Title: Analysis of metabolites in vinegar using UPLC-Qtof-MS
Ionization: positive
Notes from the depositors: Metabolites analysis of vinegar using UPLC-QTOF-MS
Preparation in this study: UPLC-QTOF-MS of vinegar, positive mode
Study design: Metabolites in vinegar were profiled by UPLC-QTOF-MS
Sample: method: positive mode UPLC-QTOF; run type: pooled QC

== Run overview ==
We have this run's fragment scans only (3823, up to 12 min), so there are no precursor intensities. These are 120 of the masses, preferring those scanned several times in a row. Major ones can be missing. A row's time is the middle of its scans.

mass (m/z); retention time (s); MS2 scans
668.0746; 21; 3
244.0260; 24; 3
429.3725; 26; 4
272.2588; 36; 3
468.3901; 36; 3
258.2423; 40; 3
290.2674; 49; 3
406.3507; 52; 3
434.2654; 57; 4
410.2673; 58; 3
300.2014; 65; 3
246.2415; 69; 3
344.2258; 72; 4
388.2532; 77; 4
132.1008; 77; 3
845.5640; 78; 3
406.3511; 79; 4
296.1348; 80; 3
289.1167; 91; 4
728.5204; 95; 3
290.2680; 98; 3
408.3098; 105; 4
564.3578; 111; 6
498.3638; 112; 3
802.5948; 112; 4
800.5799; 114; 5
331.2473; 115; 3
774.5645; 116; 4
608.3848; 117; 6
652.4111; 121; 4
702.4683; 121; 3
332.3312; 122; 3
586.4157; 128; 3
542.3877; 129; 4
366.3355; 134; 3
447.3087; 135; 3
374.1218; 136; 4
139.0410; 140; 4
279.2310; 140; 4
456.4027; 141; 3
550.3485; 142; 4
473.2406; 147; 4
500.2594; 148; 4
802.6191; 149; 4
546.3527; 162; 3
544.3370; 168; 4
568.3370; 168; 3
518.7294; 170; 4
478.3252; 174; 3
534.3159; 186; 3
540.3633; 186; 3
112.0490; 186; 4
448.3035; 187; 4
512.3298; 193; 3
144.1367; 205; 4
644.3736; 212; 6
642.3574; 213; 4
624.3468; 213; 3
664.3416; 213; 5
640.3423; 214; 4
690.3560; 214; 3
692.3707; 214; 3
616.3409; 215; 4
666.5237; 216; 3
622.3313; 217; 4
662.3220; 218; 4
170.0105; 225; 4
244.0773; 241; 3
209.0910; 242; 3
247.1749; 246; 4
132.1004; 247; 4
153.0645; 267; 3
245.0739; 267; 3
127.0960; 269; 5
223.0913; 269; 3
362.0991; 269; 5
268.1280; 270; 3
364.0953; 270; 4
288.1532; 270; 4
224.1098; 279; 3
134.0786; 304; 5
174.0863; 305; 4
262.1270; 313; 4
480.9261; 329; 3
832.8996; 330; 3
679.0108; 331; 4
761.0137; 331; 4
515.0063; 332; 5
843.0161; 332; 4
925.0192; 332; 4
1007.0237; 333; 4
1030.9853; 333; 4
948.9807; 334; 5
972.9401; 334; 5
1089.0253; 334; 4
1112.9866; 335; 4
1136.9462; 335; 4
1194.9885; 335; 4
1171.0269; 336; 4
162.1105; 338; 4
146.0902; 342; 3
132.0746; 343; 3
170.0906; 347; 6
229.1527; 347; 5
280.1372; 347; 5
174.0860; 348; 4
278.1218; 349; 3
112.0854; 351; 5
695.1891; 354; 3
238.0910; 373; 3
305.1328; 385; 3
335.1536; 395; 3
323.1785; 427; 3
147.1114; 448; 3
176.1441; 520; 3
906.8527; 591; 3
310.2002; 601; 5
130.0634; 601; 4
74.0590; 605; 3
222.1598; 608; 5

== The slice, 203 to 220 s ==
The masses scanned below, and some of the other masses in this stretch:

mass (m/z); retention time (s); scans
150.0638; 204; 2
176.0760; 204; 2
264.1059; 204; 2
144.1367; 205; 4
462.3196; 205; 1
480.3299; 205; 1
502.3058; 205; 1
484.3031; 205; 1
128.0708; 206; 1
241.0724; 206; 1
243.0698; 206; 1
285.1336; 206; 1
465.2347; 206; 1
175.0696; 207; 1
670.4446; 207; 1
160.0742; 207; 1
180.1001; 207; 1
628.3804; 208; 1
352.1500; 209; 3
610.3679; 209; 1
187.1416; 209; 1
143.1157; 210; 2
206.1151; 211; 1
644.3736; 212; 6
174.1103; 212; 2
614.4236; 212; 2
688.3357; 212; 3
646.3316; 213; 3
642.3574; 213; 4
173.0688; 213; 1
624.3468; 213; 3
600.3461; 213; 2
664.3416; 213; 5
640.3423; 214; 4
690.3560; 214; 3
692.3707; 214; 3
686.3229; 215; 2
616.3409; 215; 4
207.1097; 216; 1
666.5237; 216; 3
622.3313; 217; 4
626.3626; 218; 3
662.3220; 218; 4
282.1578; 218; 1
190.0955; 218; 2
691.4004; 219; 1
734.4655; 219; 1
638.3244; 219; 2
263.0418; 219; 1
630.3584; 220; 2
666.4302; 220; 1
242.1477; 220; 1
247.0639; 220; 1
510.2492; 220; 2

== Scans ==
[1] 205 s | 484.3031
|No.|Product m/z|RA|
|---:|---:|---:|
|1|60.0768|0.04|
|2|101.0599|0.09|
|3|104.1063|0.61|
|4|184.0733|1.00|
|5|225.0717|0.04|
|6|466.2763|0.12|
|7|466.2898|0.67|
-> Ion formula C22H47NO8P+; adduct and structure open. (p = 0.99). Class: Glycerophospholipids.
Peaks:
- 466.2898 C22H45NO7P+ loss of H2O
- 225.0717 C11H13O5+
- 104.1063 C5H14NO+
- 101.0599 C5H9O2+

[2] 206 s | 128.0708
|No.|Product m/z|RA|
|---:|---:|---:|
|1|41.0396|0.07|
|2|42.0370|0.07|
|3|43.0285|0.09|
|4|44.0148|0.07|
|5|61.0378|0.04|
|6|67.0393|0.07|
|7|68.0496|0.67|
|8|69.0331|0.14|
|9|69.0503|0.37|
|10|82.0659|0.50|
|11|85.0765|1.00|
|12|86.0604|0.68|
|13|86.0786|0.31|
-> Tentative composition C6H10NO2+. Possibly formed in the source. (p = 0.55).
Peaks:
- 86.0604 C4H8NO+ loss of C2H2O
- 82.0659 C5H8N+ loss of CH2O2
- 69.0331 C4H5O+ loss of C2H5NO
- 68.0496 C4H6N+ loss of C2H4O2
- 41.0396 C3H5+ loss of C3H5NO2

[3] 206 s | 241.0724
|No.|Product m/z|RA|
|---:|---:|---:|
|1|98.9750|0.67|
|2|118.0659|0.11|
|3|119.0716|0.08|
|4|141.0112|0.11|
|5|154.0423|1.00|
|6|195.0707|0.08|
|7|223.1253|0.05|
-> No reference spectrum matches. Formula candidates: C11H14ClN2O2+ 0.82. If right, neutral C11H13ClN2O2, [M+H]+. Under C11H14ClN2O2+: fragments: 154.0423 C8H9ClN+, 141.0112 C7H6ClO+, 118.0659 C8H8N+, 98.9750 C3ClN2+.

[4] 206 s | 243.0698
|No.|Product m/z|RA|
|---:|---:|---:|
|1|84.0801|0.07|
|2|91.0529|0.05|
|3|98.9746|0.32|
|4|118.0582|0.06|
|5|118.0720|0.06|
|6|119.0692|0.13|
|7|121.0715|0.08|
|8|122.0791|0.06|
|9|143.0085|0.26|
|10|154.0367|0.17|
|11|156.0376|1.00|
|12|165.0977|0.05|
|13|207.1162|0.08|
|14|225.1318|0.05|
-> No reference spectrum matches. Formula: undetermined. Fragments with one fitting formula: 122.0791 C4H12NO3+, 119.0692 C5H11O3+.

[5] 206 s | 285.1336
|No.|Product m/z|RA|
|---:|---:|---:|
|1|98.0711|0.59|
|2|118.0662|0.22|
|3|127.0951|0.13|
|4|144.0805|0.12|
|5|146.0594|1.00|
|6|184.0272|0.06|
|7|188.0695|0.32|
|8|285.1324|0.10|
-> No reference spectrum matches. Formula candidates: C15H17N4O2+ 0.50; C14H22ClN2O2+ 0.19.

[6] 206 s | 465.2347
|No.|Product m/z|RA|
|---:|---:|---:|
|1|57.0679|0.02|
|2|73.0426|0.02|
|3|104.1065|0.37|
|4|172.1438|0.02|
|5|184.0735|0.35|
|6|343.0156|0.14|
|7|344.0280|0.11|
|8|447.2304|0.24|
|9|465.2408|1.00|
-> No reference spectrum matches. Formula: undetermined. Fragments with one fitting formula: 104.1065 C5H14NO+, 57.0679 C4H9+.

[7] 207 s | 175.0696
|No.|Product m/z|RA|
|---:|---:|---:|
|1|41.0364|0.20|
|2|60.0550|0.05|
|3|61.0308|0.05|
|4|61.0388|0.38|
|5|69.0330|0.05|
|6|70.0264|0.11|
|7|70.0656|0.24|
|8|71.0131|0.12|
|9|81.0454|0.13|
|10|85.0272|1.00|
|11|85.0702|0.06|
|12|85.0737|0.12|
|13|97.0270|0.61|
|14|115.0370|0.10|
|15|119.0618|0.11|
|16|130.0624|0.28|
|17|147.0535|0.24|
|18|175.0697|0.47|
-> Tentative composition C6H11N2O4+. (p = 0.55).
Candidates for C6H10N2O4 [M+H]+, with the chance of each:
- NC1=NC2OCC(O)C(O)C2O1 24%
- NC1=NC2OC(CO)C(O)C2O1 14%
- NC1=NC2OCC(O)(CO)C2O1 10%
- not listed 52%
Peaks:
- 175.0697 C6H11N2O4+ precursor
- 115.0370 C5H7O3+ loss of CH4N2O
- 97.0270 C5H5O2+ loss of CH6N2O2
- 85.0737 C4H9N2+ loss of C2H2O4
- 85.0272 C4H5O2+ loss of C2H6N2O2
- 81.0454 C4H5N2+ loss of C2H6O4
- 71.0131 C3H3O2+
- 70.0656 C4H8N+
- 69.0330 C4H5O+
- 41.0364 C3H5+

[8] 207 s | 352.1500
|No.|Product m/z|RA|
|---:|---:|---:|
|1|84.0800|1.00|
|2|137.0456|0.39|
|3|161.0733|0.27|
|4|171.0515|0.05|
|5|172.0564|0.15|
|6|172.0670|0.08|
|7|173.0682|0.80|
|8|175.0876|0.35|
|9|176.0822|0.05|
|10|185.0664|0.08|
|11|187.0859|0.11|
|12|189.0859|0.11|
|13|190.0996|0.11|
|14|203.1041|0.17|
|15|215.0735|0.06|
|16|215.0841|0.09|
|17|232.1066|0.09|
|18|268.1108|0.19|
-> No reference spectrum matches. Formula candidates: C13H26N3O6S+ 0.85. If right, neutral C13H25N3O6S, [M+H]+. Under C13H26N3O6S+: assigned ions: 268.1108 C12H18N3O2S+, 232.1066 C12H14N3O2+, 215.0841 C9H15N2O2S+, 215.0735 C10H15O3S+, 190.0996 C7H16N3OS+, 189.0859 C7H13N2O4+, 187.0859 C11H11N2O+, 173.0682 C10H9N2O+, 161.0733 C6H13N2OS+, 84.0800 C5H10N+. Precursor loses C6H10O5 to 190.0996.

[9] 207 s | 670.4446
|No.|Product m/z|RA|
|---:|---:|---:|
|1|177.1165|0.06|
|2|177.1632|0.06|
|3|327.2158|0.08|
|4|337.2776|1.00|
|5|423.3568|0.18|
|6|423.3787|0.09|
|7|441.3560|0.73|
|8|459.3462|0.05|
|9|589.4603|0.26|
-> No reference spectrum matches. Formula candidates: C43H60NO5+ 0.13.

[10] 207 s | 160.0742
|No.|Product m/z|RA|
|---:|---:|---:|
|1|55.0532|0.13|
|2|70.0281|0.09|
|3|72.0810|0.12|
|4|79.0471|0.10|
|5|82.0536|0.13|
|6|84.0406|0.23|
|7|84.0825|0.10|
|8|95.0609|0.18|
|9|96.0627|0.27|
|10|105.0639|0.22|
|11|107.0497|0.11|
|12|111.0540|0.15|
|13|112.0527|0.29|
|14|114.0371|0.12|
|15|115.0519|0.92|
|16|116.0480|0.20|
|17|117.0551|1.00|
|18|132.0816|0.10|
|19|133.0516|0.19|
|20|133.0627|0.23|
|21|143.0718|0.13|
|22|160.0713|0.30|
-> Likely formula C10H9NO ([M+H]+, ion C10H10NO+). (p = 0.92).
Candidates for C10H9NO [M+H]+, with the chance of each:
- Drinidene, NC=C1Cc2ccccc2C1=O 10%
- 1-amino-2-naphthol, Nc1c(O)ccc2ccccc12 9%
- 1-methyl-2-quinolinone, Cn1c(=O)ccc2ccccc21 9%
- not listed 72%
Peaks:
- 133.0627 C9H9O+ loss of HCN
- 132.0816 C9H10N+ loss of CO
- 116.0480 C8H6N+ loss of C2H4O
- 115.0519 C9H7+ loss of CH3NO
- 107.0497 C7H7O+ loss of C3H3N
- 70.0281 C3H4NO+ loss of C7H6
- 55.0532 C4H7+

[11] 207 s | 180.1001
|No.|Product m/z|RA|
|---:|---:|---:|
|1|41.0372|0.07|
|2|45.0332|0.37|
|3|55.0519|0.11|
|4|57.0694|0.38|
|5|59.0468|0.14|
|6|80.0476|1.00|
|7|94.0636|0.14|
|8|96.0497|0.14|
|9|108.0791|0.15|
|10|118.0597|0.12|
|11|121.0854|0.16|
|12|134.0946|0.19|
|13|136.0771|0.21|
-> Likely formula C10H13NO2 ([M+H]+, ion C10H14NO2+). (p = 0.90).
Peaks:
- 134.0946 C9H12N+ loss of CH2O2
- 108.0791 C7H10N+ loss of C3H4O2
- 94.0636 C6H8N+ loss of C4H6O2
- 80.0476 C5H6N+
- 57.0694 C4H9+
- 45.0332 C2H5O+
- 41.0372 C3H5+

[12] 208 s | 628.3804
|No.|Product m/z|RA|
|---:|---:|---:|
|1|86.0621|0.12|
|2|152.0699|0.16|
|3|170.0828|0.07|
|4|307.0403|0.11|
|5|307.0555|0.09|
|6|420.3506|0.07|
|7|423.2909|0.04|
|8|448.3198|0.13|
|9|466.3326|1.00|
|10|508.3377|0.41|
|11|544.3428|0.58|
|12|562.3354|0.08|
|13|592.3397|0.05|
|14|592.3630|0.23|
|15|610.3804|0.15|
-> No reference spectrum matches. Formula: undetermined. Precursor loses 2 H2O to 592.3630, C6H10O5 to 466.3326, C6H12O6 to 448.3198.

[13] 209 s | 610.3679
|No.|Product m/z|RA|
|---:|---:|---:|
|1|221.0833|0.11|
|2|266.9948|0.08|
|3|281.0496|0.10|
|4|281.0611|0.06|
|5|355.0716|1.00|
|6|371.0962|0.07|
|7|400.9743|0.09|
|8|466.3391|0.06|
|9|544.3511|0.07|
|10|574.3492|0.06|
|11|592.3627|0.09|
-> Reads as siloxane background ion. (p = 0.95)

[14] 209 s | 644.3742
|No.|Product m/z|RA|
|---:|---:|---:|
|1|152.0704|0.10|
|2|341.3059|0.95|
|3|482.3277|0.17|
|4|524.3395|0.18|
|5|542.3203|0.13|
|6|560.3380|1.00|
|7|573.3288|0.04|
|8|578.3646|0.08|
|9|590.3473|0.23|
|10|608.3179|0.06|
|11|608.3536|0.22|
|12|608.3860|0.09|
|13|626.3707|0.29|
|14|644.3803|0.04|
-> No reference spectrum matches. Formula candidates: C36H54NO9+ 0.18. Precursor loses 2 H2O to 608.3536, 3 H2O to 590.3473, C6H10O5 to 482.3277.

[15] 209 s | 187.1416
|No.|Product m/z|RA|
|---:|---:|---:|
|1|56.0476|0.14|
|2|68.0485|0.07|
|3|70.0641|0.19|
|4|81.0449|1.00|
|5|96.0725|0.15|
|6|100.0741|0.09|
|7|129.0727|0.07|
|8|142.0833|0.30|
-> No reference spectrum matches. Formula: undetermined. Precursor loses C2H7N to 142.0833. Fragments with one fitting formula: 70.0641 C4H8N+, 56.0476 C3H6N+.

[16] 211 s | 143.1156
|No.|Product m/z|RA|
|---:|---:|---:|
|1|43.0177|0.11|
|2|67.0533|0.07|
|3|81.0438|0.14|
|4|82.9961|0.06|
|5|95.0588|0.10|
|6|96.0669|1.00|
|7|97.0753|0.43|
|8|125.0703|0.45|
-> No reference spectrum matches. Formula: undetermined. Precursor loses C2H6O to 97.0753.

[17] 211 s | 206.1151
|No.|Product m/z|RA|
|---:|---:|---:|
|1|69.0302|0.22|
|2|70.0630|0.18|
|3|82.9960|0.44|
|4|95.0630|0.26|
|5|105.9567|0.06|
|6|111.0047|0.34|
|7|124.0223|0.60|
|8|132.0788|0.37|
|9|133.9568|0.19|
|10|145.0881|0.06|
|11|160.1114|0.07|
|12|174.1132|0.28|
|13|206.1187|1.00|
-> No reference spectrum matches. Formula: undetermined. Precursor loses CH2O2 to 160.1114. Fragments with one fitting formula: 70.0630 C4H8N+.

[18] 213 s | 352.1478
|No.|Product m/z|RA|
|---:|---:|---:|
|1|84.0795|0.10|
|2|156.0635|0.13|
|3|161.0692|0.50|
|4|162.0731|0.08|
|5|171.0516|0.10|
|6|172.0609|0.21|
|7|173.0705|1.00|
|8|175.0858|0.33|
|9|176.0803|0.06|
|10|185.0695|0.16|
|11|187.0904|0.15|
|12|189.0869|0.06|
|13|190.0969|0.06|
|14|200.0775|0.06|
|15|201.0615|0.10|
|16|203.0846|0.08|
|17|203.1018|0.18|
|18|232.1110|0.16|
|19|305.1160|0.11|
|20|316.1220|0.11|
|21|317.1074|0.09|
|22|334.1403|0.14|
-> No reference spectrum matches. Formula: undetermined. Precursor loses H2O to 334.1403. Fragments with one fitting formula: 84.0795 C5H10N+.

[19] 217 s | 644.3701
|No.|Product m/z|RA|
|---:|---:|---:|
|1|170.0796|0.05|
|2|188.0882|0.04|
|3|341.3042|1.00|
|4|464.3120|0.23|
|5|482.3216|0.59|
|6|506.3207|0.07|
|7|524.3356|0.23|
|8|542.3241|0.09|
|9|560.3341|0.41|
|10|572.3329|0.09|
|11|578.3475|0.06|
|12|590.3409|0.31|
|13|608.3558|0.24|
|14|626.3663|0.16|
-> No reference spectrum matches. Formula candidates: C34H55NNaO9+ 0.08. Precursor loses 3 H2O to 590.3409, C6H10O5 to 482.3216, C6H12O6 to 464.3120.

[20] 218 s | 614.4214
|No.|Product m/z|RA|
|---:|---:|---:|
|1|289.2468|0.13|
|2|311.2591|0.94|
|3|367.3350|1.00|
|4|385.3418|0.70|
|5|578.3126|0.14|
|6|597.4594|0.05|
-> Tentative composition C33H60NO9+. (p = 0.56).
Peaks:
- 385.3418 C27H45O+

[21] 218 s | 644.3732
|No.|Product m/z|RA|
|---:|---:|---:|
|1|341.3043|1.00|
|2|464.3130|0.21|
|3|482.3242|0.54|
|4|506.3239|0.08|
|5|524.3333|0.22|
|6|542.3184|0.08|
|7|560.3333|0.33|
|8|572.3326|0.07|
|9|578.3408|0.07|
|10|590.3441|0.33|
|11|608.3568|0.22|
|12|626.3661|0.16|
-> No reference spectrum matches. Formula candidates: C36H54NO9+ 0.58; C34H55NNaO9+ 0.24. Under C36H54NO9+: fragments: 626.3661 C36H52NO8+, 608.3568 C36H50NO7+, 590.3441 C36H48NO6+, 578.3408 C35H48NO6+, 572.3326 C36H46NO5+, 560.3333 C35H46NO5+, 542.3184 C35H44NO4+, 524.3333 C32H46NO5+, 464.3130 C30H42NO3+, 341.3043 C21H41O3+. Precursor loses 2 H2O to 608.3568, 3 H2O to 590.3441, C6H10O5 to 482.3242, C6H12O6 to 464.3130.

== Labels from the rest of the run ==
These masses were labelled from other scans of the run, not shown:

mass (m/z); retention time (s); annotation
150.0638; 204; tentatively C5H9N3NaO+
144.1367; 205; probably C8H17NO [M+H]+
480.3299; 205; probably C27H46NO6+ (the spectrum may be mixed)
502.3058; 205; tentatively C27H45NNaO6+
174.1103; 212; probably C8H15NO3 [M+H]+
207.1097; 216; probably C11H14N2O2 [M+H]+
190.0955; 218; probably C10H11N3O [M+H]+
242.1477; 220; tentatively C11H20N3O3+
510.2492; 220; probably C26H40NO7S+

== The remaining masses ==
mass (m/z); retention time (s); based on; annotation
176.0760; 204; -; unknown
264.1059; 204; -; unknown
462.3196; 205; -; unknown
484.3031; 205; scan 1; C22H47NO8P+
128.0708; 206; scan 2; tentatively C6H10NO2+
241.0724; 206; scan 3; unknown
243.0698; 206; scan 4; unknown
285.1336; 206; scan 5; unknown
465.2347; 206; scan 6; unknown
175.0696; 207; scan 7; tentatively C6H11N2O4+
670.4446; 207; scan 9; unknown
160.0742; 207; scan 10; probably C10H9NO [M+H]+
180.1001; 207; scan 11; probably C10H13NO2 [M+H]+
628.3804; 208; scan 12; unknown
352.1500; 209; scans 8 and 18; unknown
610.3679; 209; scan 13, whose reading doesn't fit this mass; unknown
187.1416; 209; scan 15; unknown
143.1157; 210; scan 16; unknown
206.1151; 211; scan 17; unknown
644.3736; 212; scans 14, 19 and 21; unknown
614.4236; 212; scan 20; tentatively C33H60NO9+
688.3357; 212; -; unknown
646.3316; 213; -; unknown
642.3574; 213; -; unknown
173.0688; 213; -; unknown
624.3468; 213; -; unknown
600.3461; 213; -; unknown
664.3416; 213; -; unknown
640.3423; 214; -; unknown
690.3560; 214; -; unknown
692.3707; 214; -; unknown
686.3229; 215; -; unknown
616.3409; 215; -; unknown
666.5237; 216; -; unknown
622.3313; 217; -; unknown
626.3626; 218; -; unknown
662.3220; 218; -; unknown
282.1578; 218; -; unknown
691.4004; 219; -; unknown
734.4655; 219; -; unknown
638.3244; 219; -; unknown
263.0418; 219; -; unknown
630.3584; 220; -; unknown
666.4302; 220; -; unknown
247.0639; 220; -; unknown